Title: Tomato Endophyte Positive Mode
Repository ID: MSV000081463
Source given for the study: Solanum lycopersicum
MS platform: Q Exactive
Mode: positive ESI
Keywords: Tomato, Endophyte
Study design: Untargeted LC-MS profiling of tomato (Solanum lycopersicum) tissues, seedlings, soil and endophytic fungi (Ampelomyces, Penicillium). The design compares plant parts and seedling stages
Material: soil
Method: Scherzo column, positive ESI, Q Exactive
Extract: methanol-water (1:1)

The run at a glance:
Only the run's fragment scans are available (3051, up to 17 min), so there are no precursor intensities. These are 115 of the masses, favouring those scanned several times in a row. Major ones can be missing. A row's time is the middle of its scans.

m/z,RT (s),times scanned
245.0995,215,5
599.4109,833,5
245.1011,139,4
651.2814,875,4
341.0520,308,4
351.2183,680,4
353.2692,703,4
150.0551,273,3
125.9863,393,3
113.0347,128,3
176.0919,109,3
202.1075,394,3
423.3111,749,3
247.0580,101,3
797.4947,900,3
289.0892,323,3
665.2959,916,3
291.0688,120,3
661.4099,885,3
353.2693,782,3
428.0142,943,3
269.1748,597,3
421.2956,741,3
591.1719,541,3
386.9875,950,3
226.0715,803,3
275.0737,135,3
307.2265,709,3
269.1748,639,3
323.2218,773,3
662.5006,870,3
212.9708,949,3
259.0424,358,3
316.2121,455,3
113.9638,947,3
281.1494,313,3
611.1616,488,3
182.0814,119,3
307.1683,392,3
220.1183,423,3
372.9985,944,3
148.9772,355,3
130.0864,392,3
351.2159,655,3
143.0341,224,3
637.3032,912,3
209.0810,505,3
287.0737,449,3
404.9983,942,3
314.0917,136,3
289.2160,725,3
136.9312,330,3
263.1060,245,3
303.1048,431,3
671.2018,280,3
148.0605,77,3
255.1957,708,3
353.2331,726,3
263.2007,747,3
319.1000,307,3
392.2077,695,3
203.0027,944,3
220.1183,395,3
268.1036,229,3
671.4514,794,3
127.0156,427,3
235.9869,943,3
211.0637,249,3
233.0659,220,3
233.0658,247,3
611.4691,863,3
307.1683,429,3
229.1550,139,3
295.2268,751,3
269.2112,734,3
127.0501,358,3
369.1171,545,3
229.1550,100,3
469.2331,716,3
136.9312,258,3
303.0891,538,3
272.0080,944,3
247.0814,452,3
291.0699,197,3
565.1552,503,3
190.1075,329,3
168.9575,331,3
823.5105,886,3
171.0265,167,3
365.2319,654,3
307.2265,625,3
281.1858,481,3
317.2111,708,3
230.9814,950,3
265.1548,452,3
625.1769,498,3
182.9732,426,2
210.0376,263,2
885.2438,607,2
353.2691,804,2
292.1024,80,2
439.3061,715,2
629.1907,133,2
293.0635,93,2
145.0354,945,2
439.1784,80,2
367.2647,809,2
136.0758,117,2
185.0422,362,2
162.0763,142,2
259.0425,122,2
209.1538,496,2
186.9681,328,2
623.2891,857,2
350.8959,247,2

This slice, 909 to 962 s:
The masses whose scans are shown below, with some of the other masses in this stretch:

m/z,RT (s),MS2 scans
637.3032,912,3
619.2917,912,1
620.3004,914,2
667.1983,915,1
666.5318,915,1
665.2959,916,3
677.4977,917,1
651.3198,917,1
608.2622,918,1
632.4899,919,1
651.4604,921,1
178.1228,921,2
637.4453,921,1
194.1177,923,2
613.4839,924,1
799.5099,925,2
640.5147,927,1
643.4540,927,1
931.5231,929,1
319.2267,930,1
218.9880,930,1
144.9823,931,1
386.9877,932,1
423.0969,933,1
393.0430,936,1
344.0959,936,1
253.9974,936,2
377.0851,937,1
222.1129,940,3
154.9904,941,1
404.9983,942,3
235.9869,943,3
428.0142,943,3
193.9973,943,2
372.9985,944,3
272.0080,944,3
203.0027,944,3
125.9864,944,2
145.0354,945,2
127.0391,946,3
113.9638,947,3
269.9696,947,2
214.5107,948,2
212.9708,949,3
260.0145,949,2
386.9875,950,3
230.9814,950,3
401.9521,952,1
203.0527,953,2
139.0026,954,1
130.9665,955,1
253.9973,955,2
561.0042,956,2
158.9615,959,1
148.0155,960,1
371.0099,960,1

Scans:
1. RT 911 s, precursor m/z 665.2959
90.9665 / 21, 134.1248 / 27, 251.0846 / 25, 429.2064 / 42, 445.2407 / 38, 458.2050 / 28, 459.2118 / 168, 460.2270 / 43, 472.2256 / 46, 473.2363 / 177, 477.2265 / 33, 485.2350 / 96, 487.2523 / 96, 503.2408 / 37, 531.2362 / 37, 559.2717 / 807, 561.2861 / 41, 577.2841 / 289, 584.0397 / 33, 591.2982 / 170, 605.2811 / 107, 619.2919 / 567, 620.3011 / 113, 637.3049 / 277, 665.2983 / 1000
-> Ranked ion formulas (unconfirmed): C32H50NaO11S+, score 0.12. Losses from the precursor: CH2O2 to 619.2919.

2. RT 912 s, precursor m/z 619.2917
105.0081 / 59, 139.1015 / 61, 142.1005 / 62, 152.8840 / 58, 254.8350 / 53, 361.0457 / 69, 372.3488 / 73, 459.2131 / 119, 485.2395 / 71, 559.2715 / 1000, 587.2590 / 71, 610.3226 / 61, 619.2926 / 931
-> Ion formula probably C37H39N4O5+. This ion alone may not settle the call.
Assigned peaks: 619.2926 precursor; 559.2715 C35H35N4O3+ loss of C2H4O2

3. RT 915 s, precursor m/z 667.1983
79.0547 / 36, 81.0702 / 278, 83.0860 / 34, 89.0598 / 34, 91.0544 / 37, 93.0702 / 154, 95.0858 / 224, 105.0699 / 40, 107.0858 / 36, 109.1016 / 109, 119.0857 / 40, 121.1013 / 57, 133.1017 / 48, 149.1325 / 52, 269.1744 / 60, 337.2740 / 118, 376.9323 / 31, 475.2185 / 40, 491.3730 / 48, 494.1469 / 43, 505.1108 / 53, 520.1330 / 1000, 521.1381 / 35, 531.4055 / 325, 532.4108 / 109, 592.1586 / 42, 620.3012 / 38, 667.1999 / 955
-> By mass alone: 149.1325 C11H17+, 121.1013 C9H13+, 109.1016 C8H13+, 95.0858 C7H11+, 93.0702 C7H9+, 81.0702 C6H9+.

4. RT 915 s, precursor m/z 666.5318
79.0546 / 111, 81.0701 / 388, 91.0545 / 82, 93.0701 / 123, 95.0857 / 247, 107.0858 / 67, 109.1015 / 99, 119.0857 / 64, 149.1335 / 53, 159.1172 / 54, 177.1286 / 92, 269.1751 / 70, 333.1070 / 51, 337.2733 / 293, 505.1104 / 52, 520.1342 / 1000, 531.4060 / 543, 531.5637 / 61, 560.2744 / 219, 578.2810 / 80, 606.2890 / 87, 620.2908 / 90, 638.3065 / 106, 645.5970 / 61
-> By mass alone: 159.1172 C12H15+, 119.0857 C9H11+, 109.1015 C8H13+, 107.0858 C8H11+, 95.0857 C7H11+, 93.0701 C7H9+, 91.0545 C7H7+, 81.0701 C6H9+, 79.0546 C6H7+.

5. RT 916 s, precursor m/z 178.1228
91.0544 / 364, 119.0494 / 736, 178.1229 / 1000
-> The ion is C11H16NO+.
Assigned peaks: 178.1229 precursor; 119.0494 C8H7O+ loss of C3H9N; 91.0544 C7H7+ loss of C4H9NO
Ranked candidates for C11H16NO [M]+: 0.28 trimethyl(phenacyl)azanium, C[N+](C)(C)CC(=O)c1ccccc1; 0.18 (2-formylphenyl)methyl-trimethylazanium, C[N+](C)(C)Cc1ccccc1C=O; 0.13 [(E)-2-(4-hydroxyphenyl)ethenyl]-trimethylazanium, C[N+](C)(C)C=Cc1ccc(O)cc1; 0.05 trimethyl-(4-methylbenzoyl)azanium, Cc1ccc(C(=O)[N+](C)(C)C)cc1; 0.36 something else

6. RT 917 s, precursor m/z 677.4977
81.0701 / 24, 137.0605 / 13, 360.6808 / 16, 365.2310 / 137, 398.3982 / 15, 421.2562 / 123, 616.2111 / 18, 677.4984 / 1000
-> Ion formula probably C38H70NaO8+.
Assigned peaks: 677.4984 precursor; 421.2562 C22H38NaO6+; 365.2310 C19H34NaO5+; 137.0605 C8H9O2+; 81.0701 C6H9+

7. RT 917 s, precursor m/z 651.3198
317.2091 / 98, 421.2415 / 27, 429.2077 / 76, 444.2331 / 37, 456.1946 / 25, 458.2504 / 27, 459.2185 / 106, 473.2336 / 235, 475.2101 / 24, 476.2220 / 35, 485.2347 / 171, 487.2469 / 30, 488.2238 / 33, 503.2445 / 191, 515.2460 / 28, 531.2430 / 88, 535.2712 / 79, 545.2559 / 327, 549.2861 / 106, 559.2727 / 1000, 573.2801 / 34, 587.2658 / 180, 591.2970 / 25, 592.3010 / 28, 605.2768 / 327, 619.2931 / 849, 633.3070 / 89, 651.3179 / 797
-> Ion C38H43N4O6+, likely [M+H]+ of C38H42N4O6; structure open. Likely class: Tetrapyrroles and derivatives.
Assigned peaks: 651.3179 precursor; 633.3070 C38H41N4O5+ loss of H2O; 619.2931 C37H39N4O5+ loss of CH4O; 605.2768 C36H37N4O5+ loss of C2H6O; 587.2658 C36H35N4O4+; 549.2861 C34H37N4O3+ loss of C4H6O3; 545.2559 C34H33N4O3+ loss of C4H10O3; 535.2712 C33H35N4O3+ loss of C5H8O3

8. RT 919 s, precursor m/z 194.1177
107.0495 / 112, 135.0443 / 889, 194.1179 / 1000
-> The ion is C11H16NO2+.
Assigned peaks: 194.1179 precursor; 135.0443 C8H7O2+ loss of C3H9N; 107.0495 C7H7O+ loss of C4H9NO

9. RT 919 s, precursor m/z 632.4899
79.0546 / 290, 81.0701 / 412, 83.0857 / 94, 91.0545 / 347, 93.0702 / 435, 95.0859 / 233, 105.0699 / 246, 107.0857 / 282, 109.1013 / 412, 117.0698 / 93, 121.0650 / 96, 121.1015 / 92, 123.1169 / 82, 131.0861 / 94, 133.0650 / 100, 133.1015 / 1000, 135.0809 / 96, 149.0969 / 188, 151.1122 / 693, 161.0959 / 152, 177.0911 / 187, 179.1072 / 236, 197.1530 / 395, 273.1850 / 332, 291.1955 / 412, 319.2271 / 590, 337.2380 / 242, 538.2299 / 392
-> Ion formula probably C38H66NO6+.
Assigned peaks: 337.2380 C20H33O4+; 319.2271 C20H31O3+; 291.1955 C18H27O3+; 273.1850 C18H25O2+; 197.1530 C12H21O2+; 179.1072 C11H15O2+; 177.0911 C11H13O2+; 161.0959 C11H13O+; 151.1122 C10H15O+; 149.0969 C10H13O+; 135.0809 C9H11O+; 133.1015 C10H13+; 133.0650 C9H9O+; 131.0861 C10H11+; 123.1169 C9H15+; 121.1015 C9H13+; 121.0650 C8H9O+; 117.0698 C9H9+; 109.1013 C8H13+; 107.0857 C8H11+; 105.0699 C8H9+; 95.0859 C7H11+; 93.0702 C7H9+; 91.0545 C7H7+; 83.0857 C6H11+; 81.0701 C6H9+; 79.0546 C6H7+

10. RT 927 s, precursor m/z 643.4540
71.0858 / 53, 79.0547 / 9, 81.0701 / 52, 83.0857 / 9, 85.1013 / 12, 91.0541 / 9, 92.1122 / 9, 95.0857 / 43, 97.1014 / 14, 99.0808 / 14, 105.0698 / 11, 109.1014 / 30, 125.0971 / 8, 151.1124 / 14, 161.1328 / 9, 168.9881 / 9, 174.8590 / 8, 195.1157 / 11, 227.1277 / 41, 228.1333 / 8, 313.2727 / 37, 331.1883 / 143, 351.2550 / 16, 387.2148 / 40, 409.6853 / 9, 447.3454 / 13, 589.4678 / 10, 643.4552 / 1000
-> Ion formula probably C37H64NaO7+.
Assigned peaks: 643.4552 precursor; 447.3454 C26H48NaO4+ loss of C11H16O3; 387.2148 C21H32NaO5+; 351.2550 C21H35O4+; 331.1883 C18H28NaO4+; 227.1277 C12H19O4+; 161.1328 C12H17+; 151.1124 C10H15O+; 125.0971 C8H13O+; 109.1014 C8H13+; 105.0698 C8H9+; 99.0808 C6H11O+; 97.1014 C7H13+; 95.0857 C7H11+; 91.0541 C7H7+; 85.1013 C6H13+; 83.0857 C6H11+; 81.0701 C6H9+; 79.0547 C6H7+; 71.0858 C5H11+

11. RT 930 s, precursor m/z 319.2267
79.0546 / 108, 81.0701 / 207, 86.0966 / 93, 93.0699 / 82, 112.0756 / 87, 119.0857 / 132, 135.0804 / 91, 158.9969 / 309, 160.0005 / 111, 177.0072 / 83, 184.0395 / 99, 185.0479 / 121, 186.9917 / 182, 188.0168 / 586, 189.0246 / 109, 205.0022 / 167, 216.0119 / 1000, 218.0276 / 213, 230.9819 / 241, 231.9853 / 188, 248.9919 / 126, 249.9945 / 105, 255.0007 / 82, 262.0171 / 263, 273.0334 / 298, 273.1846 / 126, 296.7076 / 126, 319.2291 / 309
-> Ion formula probably C20H31O3+. Some main peaks are unassigned, so the spectrum may be mixed.

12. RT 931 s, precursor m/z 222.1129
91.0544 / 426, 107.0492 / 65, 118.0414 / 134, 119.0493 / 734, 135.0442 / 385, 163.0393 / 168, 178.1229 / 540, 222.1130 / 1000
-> The ion is C12H16NO3+.
Assigned peaks: 222.1130 precursor; 178.1229 C11H16NO+ loss of CO2; 163.0393 C9H7O3+ loss of C3H9N; 135.0442 C8H7O2+ loss of C4H9NO; 119.0493 C8H7O+ loss of C4H9NO2; 118.0414 C8H6O+•; 107.0492 C7H7O+ loss of C5H9NO2; 91.0544 C7H7+ loss of C5H9NO3

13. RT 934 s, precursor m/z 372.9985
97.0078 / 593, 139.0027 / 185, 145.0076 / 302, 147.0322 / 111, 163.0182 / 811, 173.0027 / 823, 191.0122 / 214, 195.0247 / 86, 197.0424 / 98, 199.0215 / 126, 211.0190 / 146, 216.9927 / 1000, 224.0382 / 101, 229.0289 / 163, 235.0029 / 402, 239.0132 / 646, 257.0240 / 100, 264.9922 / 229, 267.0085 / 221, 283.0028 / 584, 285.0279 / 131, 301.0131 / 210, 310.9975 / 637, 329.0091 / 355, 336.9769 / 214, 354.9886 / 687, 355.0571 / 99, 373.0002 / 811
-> Likely metal adduct ion.

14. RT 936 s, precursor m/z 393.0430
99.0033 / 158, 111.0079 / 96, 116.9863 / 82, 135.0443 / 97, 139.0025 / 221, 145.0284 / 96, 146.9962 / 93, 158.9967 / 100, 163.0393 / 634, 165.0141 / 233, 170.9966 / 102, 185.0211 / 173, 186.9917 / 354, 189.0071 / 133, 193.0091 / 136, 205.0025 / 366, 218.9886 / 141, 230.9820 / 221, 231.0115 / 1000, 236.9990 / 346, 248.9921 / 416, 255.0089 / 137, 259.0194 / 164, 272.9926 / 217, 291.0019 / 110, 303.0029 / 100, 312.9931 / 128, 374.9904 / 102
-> The ion is C15H14NaO11+. This scan alone may not settle the call.

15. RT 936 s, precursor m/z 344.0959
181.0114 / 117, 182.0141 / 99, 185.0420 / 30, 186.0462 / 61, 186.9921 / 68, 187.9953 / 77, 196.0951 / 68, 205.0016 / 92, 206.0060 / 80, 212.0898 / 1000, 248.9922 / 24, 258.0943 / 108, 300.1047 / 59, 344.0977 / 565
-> Ranked ion formulas (unconfirmed): C12H19NNaO9+, score 0.36.

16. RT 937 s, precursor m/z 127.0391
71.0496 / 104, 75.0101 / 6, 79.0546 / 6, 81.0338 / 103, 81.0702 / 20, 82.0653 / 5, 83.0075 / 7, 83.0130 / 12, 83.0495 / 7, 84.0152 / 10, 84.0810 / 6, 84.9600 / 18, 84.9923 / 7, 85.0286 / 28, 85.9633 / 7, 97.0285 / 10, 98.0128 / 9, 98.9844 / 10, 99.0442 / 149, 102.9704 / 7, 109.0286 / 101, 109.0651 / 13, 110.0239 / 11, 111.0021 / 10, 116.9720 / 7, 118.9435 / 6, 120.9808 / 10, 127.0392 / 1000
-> The ion is C6H7O3+.
Assigned peaks: 127.0392 precursor; 109.0286 C6H5O2+ loss of H2O; 99.0442 C5H7O2+ loss of CO; 97.0285 C5H5O2+ loss of CH2O; 85.0286 C4H5O2+ loss of C2H2O; 84.9923 C3HO3+ loss of C3H6; 83.0495 C5H7O+ loss of CO2; 83.0130 C4H3O2+ loss of C2H4O; 81.0338 C5H5O+ loss of CH2O2; 71.0496 C4H7O+ loss of C2O2

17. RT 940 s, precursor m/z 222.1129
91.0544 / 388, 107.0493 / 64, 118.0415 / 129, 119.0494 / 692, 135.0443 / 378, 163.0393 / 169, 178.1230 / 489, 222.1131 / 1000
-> The ion is C12H16NO3+.
Assigned peaks: 222.1131 precursor; 178.1230 C11H16NO+ loss of CO2; 163.0393 C9H7O3+ loss of C3H9N; 135.0443 C8H7O2+ loss of C4H9NO; 119.0494 C8H7O+ loss of C4H9NO2; 118.0415 C8H6O+•; 107.0493 C7H7O+ loss of C5H9NO2; 91.0544 C7H7+ loss of C5H9NO3

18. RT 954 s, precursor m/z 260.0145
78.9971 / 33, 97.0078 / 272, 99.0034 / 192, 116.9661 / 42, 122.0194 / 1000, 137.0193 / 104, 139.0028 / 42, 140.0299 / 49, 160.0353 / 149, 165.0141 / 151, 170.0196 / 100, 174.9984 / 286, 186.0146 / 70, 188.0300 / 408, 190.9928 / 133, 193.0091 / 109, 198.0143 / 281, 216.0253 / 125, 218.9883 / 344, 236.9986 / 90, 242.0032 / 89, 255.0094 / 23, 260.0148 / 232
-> Ranked ion formulas (unconfirmed): C7H6N3O8+, score 0.25; C9H11NO4PS+, score 0.12. Losses from the precursor: CO2 to 216.0253.

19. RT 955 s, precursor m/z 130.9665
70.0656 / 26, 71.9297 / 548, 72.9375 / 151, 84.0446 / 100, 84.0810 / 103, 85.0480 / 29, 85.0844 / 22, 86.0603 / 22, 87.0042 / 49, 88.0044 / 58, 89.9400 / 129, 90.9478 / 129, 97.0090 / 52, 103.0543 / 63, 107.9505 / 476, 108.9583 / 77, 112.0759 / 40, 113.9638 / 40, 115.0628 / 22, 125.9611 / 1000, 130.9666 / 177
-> Likely inorganic or metal-containing ion.

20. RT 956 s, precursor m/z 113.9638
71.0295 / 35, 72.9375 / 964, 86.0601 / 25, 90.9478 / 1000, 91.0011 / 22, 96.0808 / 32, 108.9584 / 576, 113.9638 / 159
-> Reads as iron adduct ion (FeC2H4NO+).

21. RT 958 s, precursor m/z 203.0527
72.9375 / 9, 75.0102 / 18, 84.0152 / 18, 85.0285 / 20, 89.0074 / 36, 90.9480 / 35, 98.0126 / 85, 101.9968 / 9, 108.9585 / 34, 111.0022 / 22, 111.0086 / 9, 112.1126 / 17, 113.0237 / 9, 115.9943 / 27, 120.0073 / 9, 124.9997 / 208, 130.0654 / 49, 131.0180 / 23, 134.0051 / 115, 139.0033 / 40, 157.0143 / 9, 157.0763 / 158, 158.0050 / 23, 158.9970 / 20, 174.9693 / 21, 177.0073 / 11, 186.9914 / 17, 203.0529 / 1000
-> By mass alone: 157.0763 C10H9N2+, 130.0654 C9H8N+. Possible markers: 130.0654 (indole methylene).

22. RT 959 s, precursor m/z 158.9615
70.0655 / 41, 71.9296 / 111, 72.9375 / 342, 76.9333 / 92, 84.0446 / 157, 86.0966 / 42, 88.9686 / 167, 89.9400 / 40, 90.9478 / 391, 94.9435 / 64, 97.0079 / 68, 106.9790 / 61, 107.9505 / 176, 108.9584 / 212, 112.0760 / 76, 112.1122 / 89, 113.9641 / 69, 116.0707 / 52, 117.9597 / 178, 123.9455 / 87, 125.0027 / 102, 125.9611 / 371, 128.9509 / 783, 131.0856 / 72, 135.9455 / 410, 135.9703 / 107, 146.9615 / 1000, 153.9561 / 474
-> Likely salt cluster ion.

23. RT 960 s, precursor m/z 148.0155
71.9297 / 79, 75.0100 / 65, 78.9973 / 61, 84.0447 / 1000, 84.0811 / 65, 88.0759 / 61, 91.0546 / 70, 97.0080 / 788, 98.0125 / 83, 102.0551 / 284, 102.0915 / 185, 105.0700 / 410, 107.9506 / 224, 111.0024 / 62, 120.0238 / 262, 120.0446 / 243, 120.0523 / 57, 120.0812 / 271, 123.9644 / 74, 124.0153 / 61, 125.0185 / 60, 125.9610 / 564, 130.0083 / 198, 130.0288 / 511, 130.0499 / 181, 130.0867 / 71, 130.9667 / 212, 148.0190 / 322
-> By mass alone: 84.0447 C4H6NO+. Possible markers: 84.0447 (glutamate or glutamine fragment).

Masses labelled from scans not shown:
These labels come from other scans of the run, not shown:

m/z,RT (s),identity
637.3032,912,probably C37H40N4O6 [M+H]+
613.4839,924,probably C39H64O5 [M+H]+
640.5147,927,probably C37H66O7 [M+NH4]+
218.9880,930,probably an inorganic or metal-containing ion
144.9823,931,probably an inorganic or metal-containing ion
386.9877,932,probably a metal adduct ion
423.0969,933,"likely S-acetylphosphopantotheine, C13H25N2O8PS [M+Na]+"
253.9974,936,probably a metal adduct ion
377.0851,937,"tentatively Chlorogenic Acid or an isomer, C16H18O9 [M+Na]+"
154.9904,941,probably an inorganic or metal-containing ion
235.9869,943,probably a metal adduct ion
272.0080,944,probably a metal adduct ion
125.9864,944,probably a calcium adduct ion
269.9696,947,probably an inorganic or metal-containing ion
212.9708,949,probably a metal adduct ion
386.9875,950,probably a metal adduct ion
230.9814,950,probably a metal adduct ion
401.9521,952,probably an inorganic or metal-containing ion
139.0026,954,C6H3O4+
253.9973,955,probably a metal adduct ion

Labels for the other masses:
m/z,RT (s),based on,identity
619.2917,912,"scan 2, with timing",probably [M+H-H2O]+ of the molecule that gives 637.3032 (C37H40N4O6)
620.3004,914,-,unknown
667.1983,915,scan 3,unknown
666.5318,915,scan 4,unknown
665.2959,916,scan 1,unknown
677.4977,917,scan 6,tentatively C38H70NaO8+
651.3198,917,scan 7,probably C38H42N4O6 [M+H]+
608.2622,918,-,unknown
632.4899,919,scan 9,tentatively C38H66NO6+
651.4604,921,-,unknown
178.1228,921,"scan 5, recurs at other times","C11H16NO+ (perhaps background, or a peak's tail)"
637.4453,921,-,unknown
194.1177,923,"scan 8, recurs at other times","C11H16NO2+ (perhaps background, or a peak's tail)"
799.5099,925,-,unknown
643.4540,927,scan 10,tentatively C37H64NaO7+
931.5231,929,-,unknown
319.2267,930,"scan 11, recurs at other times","tentatively C20H31O3+ (the spectrum may be mixed) (perhaps background, or a peak's tail)"
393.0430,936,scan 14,probably C15H14NaO11+
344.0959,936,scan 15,unknown
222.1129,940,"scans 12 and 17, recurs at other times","C12H16NO3+ (perhaps background, or a peak's tail)"
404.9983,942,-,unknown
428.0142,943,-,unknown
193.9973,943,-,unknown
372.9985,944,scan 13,probably a metal adduct ion
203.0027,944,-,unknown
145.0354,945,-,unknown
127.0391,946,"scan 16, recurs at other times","C6H7O3+ (perhaps background, or a peak's tail)"
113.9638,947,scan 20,probably an iron adduct ion
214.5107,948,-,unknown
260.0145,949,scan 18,unknown
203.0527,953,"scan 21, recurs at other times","unknown (perhaps background, or a peak's tail)"
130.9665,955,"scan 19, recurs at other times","probably an inorganic or metal-containing ion (perhaps background, or a peak's tail)"
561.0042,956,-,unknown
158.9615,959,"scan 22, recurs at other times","probably a salt cluster ion (perhaps background, or a peak's tail)"
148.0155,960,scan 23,unknown
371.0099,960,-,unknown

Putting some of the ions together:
- At 912 s, 2 masses probably come from one molecule, C37H40N4O6: 637.3032 [M+H]+ and 619.2917 [M+H-H2O]+.